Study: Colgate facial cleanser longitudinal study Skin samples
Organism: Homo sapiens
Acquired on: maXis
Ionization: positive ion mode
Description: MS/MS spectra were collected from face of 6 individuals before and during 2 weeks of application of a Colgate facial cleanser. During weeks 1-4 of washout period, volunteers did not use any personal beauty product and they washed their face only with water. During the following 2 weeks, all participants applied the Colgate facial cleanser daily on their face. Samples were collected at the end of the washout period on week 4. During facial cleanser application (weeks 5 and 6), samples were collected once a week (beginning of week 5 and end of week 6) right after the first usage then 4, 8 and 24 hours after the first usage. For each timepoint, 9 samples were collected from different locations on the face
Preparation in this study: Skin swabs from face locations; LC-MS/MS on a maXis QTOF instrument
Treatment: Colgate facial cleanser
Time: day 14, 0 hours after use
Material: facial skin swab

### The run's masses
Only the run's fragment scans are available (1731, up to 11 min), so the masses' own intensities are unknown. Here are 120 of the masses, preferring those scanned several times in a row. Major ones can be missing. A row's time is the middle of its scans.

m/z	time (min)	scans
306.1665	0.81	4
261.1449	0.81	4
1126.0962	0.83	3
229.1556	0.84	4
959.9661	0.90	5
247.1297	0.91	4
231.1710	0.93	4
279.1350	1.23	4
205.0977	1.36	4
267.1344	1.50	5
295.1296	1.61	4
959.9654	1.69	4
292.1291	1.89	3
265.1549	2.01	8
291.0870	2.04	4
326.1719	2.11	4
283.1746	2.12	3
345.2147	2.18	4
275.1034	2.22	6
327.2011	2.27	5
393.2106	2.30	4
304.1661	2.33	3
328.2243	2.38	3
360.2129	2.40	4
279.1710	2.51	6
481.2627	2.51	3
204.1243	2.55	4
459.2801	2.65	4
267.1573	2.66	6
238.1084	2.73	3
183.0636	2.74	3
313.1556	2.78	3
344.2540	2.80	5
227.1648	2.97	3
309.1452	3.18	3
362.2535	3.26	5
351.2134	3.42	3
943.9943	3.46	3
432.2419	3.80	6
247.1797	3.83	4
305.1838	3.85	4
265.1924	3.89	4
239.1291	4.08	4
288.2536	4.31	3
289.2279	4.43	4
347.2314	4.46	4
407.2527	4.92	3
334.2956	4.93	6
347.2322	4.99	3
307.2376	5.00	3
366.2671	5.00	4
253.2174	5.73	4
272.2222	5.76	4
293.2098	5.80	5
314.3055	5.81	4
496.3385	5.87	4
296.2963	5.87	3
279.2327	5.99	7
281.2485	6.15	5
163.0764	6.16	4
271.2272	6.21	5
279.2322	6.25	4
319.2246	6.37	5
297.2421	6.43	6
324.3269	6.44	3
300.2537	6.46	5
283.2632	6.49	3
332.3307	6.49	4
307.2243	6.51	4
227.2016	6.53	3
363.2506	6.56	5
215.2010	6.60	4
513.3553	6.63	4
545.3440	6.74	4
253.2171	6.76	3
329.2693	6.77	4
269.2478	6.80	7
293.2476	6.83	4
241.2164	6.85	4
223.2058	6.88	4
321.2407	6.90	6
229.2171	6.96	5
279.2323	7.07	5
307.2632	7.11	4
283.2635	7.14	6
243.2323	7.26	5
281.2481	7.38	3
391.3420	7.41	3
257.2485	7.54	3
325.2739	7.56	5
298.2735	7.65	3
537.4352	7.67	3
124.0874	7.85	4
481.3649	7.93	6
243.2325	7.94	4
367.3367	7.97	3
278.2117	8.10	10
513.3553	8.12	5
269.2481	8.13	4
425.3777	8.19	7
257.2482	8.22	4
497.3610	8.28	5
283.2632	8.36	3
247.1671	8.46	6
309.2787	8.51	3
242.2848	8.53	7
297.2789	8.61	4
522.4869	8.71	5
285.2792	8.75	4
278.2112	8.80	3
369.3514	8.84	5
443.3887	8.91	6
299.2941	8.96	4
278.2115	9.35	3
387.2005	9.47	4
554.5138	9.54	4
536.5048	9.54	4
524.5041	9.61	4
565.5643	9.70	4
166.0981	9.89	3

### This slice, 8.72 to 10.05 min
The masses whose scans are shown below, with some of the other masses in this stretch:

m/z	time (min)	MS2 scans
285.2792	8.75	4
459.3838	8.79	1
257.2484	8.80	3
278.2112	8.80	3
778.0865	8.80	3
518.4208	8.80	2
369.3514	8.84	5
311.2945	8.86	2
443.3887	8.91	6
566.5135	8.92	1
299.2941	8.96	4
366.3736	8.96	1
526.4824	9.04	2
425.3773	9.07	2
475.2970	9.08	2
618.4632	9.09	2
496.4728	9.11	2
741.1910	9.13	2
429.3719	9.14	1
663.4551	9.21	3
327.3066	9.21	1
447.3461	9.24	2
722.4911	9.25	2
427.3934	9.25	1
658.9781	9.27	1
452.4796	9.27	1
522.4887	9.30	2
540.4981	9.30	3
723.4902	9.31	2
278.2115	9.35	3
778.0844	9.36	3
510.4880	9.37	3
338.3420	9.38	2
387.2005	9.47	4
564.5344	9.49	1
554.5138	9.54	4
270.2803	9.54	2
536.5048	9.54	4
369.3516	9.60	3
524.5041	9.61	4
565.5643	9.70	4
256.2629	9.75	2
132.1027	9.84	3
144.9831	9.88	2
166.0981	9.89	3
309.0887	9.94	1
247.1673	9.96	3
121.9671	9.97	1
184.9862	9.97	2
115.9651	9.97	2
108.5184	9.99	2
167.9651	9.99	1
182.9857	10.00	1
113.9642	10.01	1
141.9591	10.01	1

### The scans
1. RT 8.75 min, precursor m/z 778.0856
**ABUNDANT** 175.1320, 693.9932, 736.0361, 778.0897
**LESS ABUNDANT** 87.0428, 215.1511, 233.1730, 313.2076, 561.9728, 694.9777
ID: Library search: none. Formula: undetermined. Neutral losses: C3H6 to 736.0361. Low-mass fragments fit 87.0428 C4H7O2+.

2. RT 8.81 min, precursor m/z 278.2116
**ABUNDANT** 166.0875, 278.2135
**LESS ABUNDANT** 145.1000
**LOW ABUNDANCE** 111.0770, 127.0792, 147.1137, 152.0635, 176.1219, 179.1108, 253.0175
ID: Ion formula C17H28NO2+; adduct and structure open. A better scan would help confirm this.

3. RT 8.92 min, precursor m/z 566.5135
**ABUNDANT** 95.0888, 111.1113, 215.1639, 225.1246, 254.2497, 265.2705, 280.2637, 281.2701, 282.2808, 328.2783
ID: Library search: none. Tentative formulas, best first: C35H68NO4+ 0.63. If right, neutral C35H67NO4, [M+H]+. Under C35H68NO4+: assigned product ions: 282.2808 C18H36NO+, 280.2637 C18H34NO+, 215.1639 C12H23O3+.

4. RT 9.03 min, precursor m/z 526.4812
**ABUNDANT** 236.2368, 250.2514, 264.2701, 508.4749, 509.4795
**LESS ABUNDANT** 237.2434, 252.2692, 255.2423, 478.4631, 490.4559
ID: Ion formula C32H64NO4+; adduct and structure open.
Peak assignments:
- m/z 236.2368 C16H30N+
- m/z 250.2514 C17H32N+
- m/z 252.2692 C17H34N+
- m/z 264.2701 C18H34N+
- m/z 478.4631 C31H60NO2+ (CH4O2 lost)
- m/z 508.4749 C32H62NO3+ (H2O lost)

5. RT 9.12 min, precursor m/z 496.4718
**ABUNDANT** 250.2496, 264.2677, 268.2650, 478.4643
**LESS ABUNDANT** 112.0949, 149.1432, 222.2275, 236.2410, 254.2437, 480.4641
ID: [M+H]+ of Cer 18:1;O2/13:0, C31H61NO3 (rule-based lipid annotation).
Peak assignments:
- m/z 264.2677 C18H34N+
- m/z 268.2650 C17H34NO+
- m/z 478.4643 C31H60NO2+ (H2O lost)

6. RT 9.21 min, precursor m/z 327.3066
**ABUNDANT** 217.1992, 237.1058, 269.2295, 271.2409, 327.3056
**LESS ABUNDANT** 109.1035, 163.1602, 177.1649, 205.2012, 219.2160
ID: Tentative composition C24H39+. Possibly formed in the source. Some main peaks are unassigned, so the spectrum may be mixed.

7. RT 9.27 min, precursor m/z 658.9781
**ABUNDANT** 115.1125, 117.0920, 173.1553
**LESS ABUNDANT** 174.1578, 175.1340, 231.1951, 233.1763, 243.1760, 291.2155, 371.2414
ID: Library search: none. Formula: undetermined. Low-mass fragments fit 117.0920 C6H13O2+, 115.1125 C7H15O+.

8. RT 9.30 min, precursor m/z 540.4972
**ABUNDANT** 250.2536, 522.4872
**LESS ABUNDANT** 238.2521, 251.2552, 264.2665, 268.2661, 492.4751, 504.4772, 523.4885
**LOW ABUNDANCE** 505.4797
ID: Ion formula C33H66NO4+; adduct and structure open.
Peak assignments:
- m/z 238.2521 C16H32N+
- m/z 250.2536 C17H32N+
- m/z 264.2665 C18H34N+
- m/z 492.4751 C32H62NO2+ (CH4O2 lost)
- m/z 504.4772 C33H62NO2+ (2 H2O lost)
- m/z 522.4872 C33H64NO3+ (H2O lost)

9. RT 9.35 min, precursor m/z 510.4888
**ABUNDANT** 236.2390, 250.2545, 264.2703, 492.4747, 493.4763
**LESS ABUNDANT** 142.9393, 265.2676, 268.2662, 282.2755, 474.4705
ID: Cer 32:1;O2, C32H63NO3, [M+H]+; ceramide by its class-specific fragments.
Peak assignments:
- m/z 250.2545 C17H32N+
- m/z 264.2703 C18H34N+
- m/z 492.4747 C32H62NO2+ (H2O lost)

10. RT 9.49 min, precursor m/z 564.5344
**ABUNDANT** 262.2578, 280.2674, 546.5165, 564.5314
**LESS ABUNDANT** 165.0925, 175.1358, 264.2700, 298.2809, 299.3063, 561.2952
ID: Level 3: Cer 18:1;O2/18:1 | C36H69NO3 | [M+H]+.
Peak assignments:
- m/z 264.2700 C18H34N+
- m/z 564.5314 C36H70NO3+ (precursor)

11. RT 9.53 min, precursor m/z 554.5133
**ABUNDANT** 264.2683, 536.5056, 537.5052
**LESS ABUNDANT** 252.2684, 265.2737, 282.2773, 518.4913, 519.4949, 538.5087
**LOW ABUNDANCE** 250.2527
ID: C34H68NO4+; most likely C34H67NO4 as [M+H]+. No structure assigned. Class: Organooxygen compounds.
Peak assignments:
- m/z 250.2527 C17H32N+
- m/z 252.2684 C17H34N+
- m/z 264.2683 C18H34N+
- m/z 282.2773 C18H36NO+
- m/z 518.4913 C34H64NO2+ (2 H2O lost)
- m/z 536.5056 C34H66NO3+ (H2O lost)

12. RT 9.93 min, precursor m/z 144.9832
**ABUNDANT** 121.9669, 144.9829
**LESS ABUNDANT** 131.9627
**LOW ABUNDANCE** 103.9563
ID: Tentative composition C5H2N2NaS+. A better scan would help confirm this.

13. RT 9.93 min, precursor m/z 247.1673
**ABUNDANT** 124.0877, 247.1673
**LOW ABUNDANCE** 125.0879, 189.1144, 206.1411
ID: Tentative composition C12H19N6+.
Peak assignments:
- m/z 124.0877 C6H10N3+ (C6H9N3 lost)
- m/z 189.1144 C10H13N4+ (C2H6N2 lost)
- m/z 206.1411 C10H16N5+ (C2H3N lost)
- m/z 247.1673 C12H19N6+ (precursor)

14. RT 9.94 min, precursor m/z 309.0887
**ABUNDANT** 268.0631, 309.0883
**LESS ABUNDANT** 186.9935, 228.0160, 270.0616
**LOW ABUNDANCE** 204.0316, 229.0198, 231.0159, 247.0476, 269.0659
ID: Tentative composition C17H14ClN4+.
Peak assignments:
- m/z 204.0316 C10H7ClN3+ (C7H7N lost)
- m/z 268.0631 C15H11ClN3+ (C2H3N lost)
- m/z 309.0883 C17H14ClN4+ (precursor)

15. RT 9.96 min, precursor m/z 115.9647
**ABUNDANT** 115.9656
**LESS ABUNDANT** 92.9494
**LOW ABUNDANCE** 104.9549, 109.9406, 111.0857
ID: Reads as inorganic or metal-containing ion. A better scan would help confirm this.

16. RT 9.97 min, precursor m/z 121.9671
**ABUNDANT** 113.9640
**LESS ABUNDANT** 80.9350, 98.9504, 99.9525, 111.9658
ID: Reads as inorganic or metal-containing ion.

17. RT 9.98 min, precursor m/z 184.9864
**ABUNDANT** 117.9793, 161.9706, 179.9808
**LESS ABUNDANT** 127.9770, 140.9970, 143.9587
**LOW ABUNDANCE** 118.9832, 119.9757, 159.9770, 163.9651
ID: Reads as inorganic or metal-containing ion.

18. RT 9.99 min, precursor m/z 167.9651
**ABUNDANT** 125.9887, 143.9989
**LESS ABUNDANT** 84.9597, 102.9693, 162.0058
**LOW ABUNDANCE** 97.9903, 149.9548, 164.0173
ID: Reads as inorganic or metal-containing ion. A better scan would help confirm this.

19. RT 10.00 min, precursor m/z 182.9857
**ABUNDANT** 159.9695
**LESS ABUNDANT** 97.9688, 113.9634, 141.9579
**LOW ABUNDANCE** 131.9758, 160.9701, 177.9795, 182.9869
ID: Reads as inorganic or metal-containing ion.

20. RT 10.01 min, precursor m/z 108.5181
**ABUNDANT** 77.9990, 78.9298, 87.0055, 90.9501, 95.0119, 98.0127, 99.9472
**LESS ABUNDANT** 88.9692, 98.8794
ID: Reads as inorganic or metal-containing ion. A better scan would help confirm this.

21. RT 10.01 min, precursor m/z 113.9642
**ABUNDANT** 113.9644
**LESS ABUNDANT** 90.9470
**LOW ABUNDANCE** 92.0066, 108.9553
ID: Reads as inorganic or metal-containing ion.

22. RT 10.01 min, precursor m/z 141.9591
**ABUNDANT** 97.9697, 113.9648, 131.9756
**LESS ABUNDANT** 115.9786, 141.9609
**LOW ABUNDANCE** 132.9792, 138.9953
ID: Reads as inorganic or metal-containing ion.

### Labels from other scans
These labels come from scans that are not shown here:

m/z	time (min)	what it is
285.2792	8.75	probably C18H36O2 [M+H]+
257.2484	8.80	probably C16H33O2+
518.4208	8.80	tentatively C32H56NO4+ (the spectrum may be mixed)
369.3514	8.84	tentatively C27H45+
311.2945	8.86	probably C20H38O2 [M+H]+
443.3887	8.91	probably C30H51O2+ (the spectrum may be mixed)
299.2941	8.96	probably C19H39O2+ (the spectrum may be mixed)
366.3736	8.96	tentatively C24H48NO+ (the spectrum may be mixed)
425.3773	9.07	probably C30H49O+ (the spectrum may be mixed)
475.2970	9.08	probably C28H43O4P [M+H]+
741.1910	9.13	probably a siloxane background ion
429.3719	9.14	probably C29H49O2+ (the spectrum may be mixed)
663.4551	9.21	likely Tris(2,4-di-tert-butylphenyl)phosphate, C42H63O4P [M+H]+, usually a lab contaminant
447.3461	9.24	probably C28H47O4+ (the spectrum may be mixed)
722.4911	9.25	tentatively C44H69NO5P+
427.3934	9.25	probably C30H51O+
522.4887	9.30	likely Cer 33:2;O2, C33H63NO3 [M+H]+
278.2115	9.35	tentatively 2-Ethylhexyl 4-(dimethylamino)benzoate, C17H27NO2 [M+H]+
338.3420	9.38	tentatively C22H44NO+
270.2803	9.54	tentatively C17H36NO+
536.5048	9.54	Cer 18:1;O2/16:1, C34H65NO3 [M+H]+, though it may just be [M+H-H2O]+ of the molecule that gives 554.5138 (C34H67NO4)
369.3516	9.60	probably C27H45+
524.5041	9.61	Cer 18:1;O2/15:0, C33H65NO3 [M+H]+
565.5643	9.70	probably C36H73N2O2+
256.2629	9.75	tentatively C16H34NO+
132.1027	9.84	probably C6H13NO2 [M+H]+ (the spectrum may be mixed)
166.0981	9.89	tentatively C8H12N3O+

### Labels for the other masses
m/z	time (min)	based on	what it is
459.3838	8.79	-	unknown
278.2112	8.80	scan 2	probably C17H28NO2+
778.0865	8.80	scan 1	unknown
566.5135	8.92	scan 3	unknown
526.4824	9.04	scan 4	C32H64NO4+
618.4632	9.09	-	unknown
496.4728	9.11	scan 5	Cer 18:1;O2/13:0, C31H61NO3 [M+H]+
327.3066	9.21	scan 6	tentatively C24H39+ (the spectrum may be mixed)
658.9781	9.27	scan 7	unknown
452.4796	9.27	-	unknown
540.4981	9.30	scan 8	C33H66NO4+
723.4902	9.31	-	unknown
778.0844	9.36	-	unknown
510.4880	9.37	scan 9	Cer 32:1;O2, C32H63NO3 [M+H]+
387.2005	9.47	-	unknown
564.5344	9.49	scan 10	Cer 18:1;O2/18:1, C36H69NO3 [M+H]+
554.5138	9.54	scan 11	probably C34H67NO4 [M+H]+
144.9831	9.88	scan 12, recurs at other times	tentatively C5H2N2NaS+ (perhaps background, or a peak's tail)
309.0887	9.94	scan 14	tentatively C17H14ClN4+
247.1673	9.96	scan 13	tentatively C12H19N6+
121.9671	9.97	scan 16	probably an inorganic or metal-containing ion
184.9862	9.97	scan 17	probably an inorganic or metal-containing ion
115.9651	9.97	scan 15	probably an inorganic or metal-containing ion
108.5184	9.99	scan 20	probably an inorganic or metal-containing ion
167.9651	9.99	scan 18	probably an inorganic or metal-containing ion
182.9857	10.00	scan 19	probably an inorganic or metal-containing ion
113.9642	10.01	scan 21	probably an inorganic or metal-containing ion
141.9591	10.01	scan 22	probably an inorganic or metal-containing ion